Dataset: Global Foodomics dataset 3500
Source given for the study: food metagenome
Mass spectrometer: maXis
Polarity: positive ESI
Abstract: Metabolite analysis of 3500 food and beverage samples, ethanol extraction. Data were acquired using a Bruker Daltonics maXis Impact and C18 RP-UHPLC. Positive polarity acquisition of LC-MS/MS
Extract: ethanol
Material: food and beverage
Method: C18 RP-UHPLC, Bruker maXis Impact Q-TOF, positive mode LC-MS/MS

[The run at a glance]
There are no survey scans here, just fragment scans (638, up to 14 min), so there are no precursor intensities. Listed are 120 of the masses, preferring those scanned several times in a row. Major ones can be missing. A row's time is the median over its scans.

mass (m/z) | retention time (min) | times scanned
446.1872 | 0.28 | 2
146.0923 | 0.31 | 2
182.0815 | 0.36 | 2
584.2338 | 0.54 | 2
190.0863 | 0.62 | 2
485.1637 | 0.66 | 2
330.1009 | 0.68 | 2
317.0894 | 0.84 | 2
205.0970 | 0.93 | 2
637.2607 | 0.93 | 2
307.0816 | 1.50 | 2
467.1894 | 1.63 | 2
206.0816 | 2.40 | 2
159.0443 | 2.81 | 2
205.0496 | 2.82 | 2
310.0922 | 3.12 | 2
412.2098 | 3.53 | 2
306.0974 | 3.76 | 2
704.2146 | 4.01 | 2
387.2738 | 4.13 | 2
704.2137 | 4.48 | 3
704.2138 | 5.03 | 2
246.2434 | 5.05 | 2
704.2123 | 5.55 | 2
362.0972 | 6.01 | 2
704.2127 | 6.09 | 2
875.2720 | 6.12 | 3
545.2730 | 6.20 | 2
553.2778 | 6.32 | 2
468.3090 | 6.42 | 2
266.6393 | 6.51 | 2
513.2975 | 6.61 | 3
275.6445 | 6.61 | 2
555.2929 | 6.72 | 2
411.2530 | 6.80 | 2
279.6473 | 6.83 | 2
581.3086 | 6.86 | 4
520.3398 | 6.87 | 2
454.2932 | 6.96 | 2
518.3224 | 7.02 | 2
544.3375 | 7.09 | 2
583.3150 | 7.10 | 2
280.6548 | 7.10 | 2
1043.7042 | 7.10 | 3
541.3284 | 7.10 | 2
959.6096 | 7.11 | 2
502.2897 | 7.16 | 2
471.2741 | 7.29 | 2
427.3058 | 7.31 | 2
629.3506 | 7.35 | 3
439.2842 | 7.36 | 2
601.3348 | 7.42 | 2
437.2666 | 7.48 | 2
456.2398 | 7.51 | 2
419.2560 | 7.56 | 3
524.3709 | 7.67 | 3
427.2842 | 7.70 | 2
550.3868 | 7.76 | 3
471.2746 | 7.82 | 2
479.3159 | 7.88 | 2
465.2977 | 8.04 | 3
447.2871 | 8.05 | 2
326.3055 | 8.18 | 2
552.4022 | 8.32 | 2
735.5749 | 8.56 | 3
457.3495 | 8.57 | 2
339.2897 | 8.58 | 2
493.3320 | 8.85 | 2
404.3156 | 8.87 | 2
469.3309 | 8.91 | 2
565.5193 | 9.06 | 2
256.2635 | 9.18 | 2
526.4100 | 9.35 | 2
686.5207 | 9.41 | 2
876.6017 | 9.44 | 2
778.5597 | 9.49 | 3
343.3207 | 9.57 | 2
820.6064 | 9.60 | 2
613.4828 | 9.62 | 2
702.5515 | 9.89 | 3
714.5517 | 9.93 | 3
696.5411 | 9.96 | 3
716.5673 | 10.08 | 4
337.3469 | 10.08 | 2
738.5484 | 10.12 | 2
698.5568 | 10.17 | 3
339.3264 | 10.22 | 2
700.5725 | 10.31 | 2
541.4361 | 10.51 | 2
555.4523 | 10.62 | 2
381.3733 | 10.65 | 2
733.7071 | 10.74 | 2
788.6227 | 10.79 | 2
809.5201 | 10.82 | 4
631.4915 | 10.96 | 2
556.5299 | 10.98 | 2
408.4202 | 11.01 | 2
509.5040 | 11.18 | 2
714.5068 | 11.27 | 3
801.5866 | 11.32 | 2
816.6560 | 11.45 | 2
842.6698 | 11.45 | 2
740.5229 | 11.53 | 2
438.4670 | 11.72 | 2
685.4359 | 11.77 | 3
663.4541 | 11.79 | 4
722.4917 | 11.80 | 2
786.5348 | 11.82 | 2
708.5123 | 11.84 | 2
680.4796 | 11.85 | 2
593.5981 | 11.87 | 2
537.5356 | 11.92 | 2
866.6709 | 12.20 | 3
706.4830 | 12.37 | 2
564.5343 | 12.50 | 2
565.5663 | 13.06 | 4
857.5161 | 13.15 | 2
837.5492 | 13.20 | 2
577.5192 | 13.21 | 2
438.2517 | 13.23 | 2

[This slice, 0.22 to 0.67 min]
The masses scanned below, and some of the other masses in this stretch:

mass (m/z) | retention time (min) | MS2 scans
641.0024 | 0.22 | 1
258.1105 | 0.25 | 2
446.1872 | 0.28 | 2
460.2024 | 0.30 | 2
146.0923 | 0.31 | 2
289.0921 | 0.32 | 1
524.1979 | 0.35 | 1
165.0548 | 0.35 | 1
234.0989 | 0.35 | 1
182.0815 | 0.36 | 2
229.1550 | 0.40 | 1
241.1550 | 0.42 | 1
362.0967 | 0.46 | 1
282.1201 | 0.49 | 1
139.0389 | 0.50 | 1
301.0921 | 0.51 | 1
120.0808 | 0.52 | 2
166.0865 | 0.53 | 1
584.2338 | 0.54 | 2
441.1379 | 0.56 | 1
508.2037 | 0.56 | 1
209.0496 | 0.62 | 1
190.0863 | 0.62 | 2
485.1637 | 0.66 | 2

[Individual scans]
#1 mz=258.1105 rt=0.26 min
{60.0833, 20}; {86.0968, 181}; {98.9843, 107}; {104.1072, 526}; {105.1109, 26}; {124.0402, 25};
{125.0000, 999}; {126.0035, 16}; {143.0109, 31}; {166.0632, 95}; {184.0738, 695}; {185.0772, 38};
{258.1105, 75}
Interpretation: Glycero-3-phosphocholine, C8H20NO6P, [M+H]+, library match (level 2). SMILES C[N+](C)(C)CCOP(=O)([O-])OCC(O)CO.
Annotated peaks: 258.1105 C8H21NO6P+ (precursor); 184.0738 C5H15NO4P+ phosphocholine head group; 166.0632 C5H13NO3P+ (piece *P(=O)([O-])OCC[N+](C)(C)C); 125.0000 C2H6O4P+; 104.1072 C5H14NO+ choline; 98.9843 H4O4P+; 86.0968 C5H12N+

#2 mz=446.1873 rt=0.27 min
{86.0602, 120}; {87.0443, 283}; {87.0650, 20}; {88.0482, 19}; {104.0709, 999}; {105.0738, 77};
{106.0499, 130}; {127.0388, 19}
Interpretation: Fragments with one fitting formula: 106.0499 C3H8NO3+, 104.0709 C4H10NO2+, 87.0443 C4H7O2+, 86.0602 C4H8NO+. Candidate ion formulas, none certain: C16H32NO13+, score 0.78.

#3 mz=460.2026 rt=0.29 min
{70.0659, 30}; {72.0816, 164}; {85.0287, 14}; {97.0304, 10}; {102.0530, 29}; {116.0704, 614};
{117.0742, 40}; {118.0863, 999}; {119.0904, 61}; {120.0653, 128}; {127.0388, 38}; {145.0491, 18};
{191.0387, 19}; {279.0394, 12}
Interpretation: Fragments with one fitting formula: 120.0653 C4H10NO3+, 118.0863 C5H12NO2+, 116.0704 C5H10NO2+. Candidate ion formulas, none certain: C17H34NO13+, score 0.66.

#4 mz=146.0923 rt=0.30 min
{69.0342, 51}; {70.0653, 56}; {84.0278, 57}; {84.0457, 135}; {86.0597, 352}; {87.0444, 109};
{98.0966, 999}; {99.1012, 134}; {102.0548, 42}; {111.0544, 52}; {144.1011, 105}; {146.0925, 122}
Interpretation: C5H12N3O2+; most likely C5H11N3O2 as [M+H]+. No structure assigned. Much of the strong signal is not assigned to this ion.

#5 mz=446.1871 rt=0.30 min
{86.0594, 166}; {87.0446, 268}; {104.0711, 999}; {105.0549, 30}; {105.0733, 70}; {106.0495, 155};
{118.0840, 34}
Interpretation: Fragments with one fitting formula: 106.0495 C3H8NO3+, 104.0711 C4H10NO2+, 87.0446 C4H7O2+, 86.0594 C4H8NO+. Candidate ion formulas, none certain: C16H32NO13+, score 0.81.

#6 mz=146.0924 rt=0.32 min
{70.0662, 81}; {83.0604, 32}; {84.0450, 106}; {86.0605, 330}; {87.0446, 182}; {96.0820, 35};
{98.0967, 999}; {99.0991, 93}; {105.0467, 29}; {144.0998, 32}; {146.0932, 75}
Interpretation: C5H12N3O2+; most likely C5H11N3O2 as [M+H]+. No structure assigned. Much of the strong signal is not assigned to this ion.

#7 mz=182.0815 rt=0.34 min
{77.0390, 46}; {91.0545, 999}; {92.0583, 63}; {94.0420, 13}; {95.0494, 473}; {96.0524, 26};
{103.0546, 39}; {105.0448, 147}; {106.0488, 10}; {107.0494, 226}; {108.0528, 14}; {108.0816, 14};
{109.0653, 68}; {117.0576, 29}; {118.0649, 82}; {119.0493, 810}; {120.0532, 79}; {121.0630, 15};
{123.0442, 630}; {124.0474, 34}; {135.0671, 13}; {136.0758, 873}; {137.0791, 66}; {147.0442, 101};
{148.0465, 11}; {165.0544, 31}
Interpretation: Neutral formula C9H11NO3 ([M+H]+); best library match Tyrosine, SMILES c1cc(CC(N)C(=O)O)ccc1O.
Annotated peaks: 165.0544 C9H9O3+; 147.0442 C9H7O2+; 136.0758 C8H10NO+ tyrosine immonium; 123.0442 C7H7O2+; 119.0493 C8H7O+; 118.0649 C8H8N+; 109.0653 C7H9O+ (piece *Cc1ccc(O)cc1); 107.0494 C7H7O+ hydroxybenzyl; 103.0546 C8H7+; 95.0494 C6H7O+ (piece *c1ccc(O)cc1); 91.0545 C7H7+ benzyl/tropylium; 77.0390 C6H5+ phenyl

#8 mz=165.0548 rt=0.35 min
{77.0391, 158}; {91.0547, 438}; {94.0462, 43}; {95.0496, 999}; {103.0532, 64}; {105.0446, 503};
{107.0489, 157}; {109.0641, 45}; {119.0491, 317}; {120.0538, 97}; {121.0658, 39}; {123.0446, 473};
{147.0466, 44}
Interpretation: Comes out with scan 7, and together they fit one molecule, C9H11NO3, as [M+H]+ there and [M+H-NH3]+ here. That would make the ion C9H9O3+.
Annotated peaks: 123.0446 C7H7O2+; 119.0491 C8H7O+; 109.0641 C7H9O+; 95.0496 C6H7O+; 91.0547 C7H7+; 77.0391 C6H5+

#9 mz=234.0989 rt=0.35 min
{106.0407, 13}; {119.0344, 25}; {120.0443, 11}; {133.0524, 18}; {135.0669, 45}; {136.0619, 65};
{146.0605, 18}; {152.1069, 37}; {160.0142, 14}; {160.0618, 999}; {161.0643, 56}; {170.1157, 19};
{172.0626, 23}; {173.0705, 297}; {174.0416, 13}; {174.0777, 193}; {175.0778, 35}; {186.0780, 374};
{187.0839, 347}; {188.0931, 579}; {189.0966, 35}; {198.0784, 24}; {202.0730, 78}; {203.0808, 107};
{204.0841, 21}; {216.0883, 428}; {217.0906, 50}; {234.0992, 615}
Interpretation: C10H12N5O2+; most likely C10H11N5O2 as [M+H]+. No structure assigned.
Annotated peaks: 234.0992 C10H12N5O2+ (precursor); 216.0883 C10H10N5O+; 203.0808 C9H9N5O+•; 202.0730 C9H8N5O+; 188.0931 C9H10N5+; 186.0780 C9H8N5+; 174.0777 C8H8N5+; 160.0618 C7H6N5+; 136.0619 C5H6N5+; 135.0669 C6H7N4+

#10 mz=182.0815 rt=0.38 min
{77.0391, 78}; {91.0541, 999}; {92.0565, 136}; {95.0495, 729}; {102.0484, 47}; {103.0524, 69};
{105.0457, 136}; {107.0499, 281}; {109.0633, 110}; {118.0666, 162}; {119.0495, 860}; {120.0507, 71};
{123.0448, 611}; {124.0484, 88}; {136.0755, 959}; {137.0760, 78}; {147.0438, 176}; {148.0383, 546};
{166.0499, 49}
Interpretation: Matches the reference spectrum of Tyrosine. Formula C9H11NO3, ion [M+H]+, structure c1cc(CC(N)C(=O)O)ccc1O.
Annotated peaks: 147.0438 C9H7O2+; 136.0755 C8H10NO+ tyrosine immonium; 123.0448 C7H7O2+; 119.0495 C8H7O+; 107.0499 C7H7O+ hydroxybenzyl; 95.0495 C6H7O+ (piece *c1ccc(O)cc1); 91.0541 C7H7+ benzyl/tropylium; 77.0391 C6H5+ phenyl

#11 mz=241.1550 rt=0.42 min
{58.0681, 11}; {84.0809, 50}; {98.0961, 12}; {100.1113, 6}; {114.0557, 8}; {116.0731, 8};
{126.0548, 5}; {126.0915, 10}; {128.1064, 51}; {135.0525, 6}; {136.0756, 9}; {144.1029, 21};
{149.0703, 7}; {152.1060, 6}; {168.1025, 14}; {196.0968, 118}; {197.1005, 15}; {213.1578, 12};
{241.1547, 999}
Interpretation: The ion is C12H21N2O3+.
Annotated peaks: 241.1547 C12H21N2O3+ (precursor); 196.0968 C10H14NO3+; 168.1025 C9H14NO2+; 152.1060 C9H14NO+; 136.0756 C8H10NO+; 128.1064 C7H14NO+; 126.0915 C7H12NO+; 126.0548 C6H8NO2+; 114.0557 C5H8NO2+; 100.1113 C6H14N+; 98.0961 C6H12N+; 84.0809 C5H10N+

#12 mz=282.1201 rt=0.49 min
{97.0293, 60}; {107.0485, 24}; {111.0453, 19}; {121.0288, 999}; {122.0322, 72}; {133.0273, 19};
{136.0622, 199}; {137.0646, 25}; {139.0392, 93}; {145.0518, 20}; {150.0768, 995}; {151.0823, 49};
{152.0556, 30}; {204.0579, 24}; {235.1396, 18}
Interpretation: Tentative composition C11H16N5O4+.
Annotated peaks: 150.0768 C6H8N5+; 139.0392 C7H7O3+; 136.0622 C5H6N5+; 121.0288 C7H5O2+; 97.0293 C5H5O2+

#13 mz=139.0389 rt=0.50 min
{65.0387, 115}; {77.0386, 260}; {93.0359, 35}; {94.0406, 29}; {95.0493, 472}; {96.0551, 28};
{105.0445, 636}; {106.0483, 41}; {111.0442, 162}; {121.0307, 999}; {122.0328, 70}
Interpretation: C7H7O3+; most likely C7H6O3 as [M+H]+. No structure assigned.

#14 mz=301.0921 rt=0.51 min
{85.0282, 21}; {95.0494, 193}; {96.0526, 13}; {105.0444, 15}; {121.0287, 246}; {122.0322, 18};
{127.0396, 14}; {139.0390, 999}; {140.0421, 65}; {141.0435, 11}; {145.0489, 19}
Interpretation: C13H17O8+; most likely C13H16O8 as [M+H]+. No structure assigned.
Candidates for C13H16O8 [M+H]+, with the chance of each: Benzoic acid + 1O, O-Hex, O=C(O)c1ccc(OC2OC(CO)C(O)C(O)C2O)cc1: 0.10; 1-(4-Hydroxybenzoyl)glucose, O=C(OC1OC(CO)C(O)C(O)C1O)c1ccc(O)cc1: 0.09; something else: 0.81
Annotated peaks: 139.0390 C7H7O3+; 121.0287 C7H5O2+; 95.0494 C6H7O+

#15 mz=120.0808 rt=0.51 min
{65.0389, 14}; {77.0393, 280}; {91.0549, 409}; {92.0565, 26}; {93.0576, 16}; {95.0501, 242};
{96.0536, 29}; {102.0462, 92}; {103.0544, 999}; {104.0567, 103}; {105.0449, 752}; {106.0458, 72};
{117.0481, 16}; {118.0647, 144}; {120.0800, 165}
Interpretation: The ion is C8H10N+. Possibly formed in the source.
Annotated peaks: 120.0800 C8H10N+ (precursor); 103.0544 C8H7+; 91.0549 C7H7+; 77.0393 C6H5+

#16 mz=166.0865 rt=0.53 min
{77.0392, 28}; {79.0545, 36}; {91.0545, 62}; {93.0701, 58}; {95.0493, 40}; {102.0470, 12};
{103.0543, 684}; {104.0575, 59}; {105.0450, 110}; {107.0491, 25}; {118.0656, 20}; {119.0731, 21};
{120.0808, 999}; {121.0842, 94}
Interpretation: [M+H]+ of Phenylalanine (C9H11NO2); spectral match. c1(CC(N)C(=O)O)ccccc1.
Annotated peaks: 120.0808 C8H10N+ phenylalanine immonium; 118.0656 C8H8N+; 103.0543 C8H7+; 95.0493 C6H7O+; 93.0701 C7H9+ (piece *Cc1ccccc1); 91.0545 C7H7+ benzyl/tropylium; 79.0545 C6H7+ (piece *c1ccccc1)

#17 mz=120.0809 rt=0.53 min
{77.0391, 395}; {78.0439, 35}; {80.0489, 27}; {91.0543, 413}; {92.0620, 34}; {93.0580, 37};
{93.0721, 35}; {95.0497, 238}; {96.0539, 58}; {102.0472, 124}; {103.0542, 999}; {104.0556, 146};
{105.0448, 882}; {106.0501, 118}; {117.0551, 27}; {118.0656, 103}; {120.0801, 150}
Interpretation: The ion is C8H10N+. Possibly formed in the source.
Annotated peaks: 120.0801 C8H10N+ (precursor); 103.0542 C8H7+; 102.0472 C8H6+•; 91.0543 C7H7+; 77.0391 C6H5+

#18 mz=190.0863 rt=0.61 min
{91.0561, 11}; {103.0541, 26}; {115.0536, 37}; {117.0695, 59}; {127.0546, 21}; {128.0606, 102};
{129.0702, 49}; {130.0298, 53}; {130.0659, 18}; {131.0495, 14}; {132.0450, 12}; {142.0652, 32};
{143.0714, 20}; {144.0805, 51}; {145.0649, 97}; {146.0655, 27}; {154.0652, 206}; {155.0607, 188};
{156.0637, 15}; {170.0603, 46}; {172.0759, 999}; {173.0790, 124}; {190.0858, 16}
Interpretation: Level 3: related to the [M+H]+ ion of Butylidenephthalide, CCCC=C1OC(=O)c2ccccc21, with +N -CH (+0.9952 Da). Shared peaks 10, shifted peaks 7. So [M+H]+ of C11H11NO2. The link is tentative.
Annotated peaks: 190.0858 C11H12NO2+ (precursor); 172.0759 C11H10NO+; 154.0652 C11H8N+; 145.0649 C10H9O+; 144.0805 C10H10N+; 142.0652 C10H8N+; 132.0450 C8H6NO+; 131.0495 C9H7O+; 129.0702 C10H9+; 127.0546 C10H7+; 117.0695 C9H9+; 115.0536 C9H7+; 103.0541 C8H7+

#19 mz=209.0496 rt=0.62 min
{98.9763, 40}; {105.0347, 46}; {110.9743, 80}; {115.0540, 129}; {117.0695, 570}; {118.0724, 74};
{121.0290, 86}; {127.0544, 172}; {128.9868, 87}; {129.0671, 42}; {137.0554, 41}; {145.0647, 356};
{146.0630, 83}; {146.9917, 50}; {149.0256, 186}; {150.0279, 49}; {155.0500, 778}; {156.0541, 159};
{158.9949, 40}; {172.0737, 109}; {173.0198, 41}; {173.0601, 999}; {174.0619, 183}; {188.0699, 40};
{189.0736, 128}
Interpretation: Fragments with one fitting formula: 127.0544 C10H7+.

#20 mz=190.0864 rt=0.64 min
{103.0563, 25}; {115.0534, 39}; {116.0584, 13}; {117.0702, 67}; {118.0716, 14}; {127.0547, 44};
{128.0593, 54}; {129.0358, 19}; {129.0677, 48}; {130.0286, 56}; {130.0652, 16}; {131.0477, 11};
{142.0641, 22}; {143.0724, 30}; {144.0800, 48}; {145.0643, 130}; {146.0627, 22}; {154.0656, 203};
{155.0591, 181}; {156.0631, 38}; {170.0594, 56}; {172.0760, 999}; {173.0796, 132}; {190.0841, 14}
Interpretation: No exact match. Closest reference: Butylidenephthalide, CCCC=C1OC(=O)c2ccccc21 ([M+H]+ 189.0910), shifted by +0.9952 (+N -CH). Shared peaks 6, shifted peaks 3. That gives C11H11NO2 ([M+H]+). The formula is firmer than the structure.
Annotated peaks: 190.0841 C11H12NO2+ (precursor); 172.0760 C11H10NO+; 154.0656 C11H8N+; 145.0643 C10H9O+; 144.0800 C10H10N+; 130.0652 C9H8N+; 117.0702 C9H9+; 115.0534 C9H7+

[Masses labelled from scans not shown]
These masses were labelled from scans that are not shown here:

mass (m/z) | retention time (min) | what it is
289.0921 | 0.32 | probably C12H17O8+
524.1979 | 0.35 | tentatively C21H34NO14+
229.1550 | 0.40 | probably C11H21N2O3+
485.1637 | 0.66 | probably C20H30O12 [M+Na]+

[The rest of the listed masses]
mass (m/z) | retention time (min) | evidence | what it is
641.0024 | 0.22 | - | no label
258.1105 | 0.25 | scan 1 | putatively Glycero-3-phosphocholine, C8H20NO6P [M+H]+
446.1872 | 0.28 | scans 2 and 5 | no label
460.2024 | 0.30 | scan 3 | no label
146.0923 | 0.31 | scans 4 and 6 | probably C5H11N3O2 [M+H]+ (the spectrum may be mixed)
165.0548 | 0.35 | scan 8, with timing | probably [M+H-NH3]+ of the molecule that gives 182.0815 (putatively Tyrosine)
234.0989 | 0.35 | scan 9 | probably C10H11N5O2 [M+H]+
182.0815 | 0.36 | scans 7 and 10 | putatively Tyrosine, C9H11NO3 [M+H]+
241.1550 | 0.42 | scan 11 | C12H21N2O3+
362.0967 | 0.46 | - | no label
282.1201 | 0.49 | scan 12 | tentatively C11H16N5O4+
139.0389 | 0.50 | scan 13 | probably C7H6O3 [M+H]+
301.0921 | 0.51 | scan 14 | probably C13H16O8 [M+H]+
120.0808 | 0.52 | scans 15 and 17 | C8H10N+
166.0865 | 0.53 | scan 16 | putatively Phenylalanine, C9H11NO2 [M+H]+
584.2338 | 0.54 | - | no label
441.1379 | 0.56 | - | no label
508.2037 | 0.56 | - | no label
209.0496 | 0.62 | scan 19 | no label
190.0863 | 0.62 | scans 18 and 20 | probably C11H11NO2 [M+H]+

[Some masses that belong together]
- At 0.36 min, 2 masses probably come from one molecule, putatively Tyrosine (C9H11NO3): 182.0815 [M+H]+ and 165.0548 [M+H-NH3]+.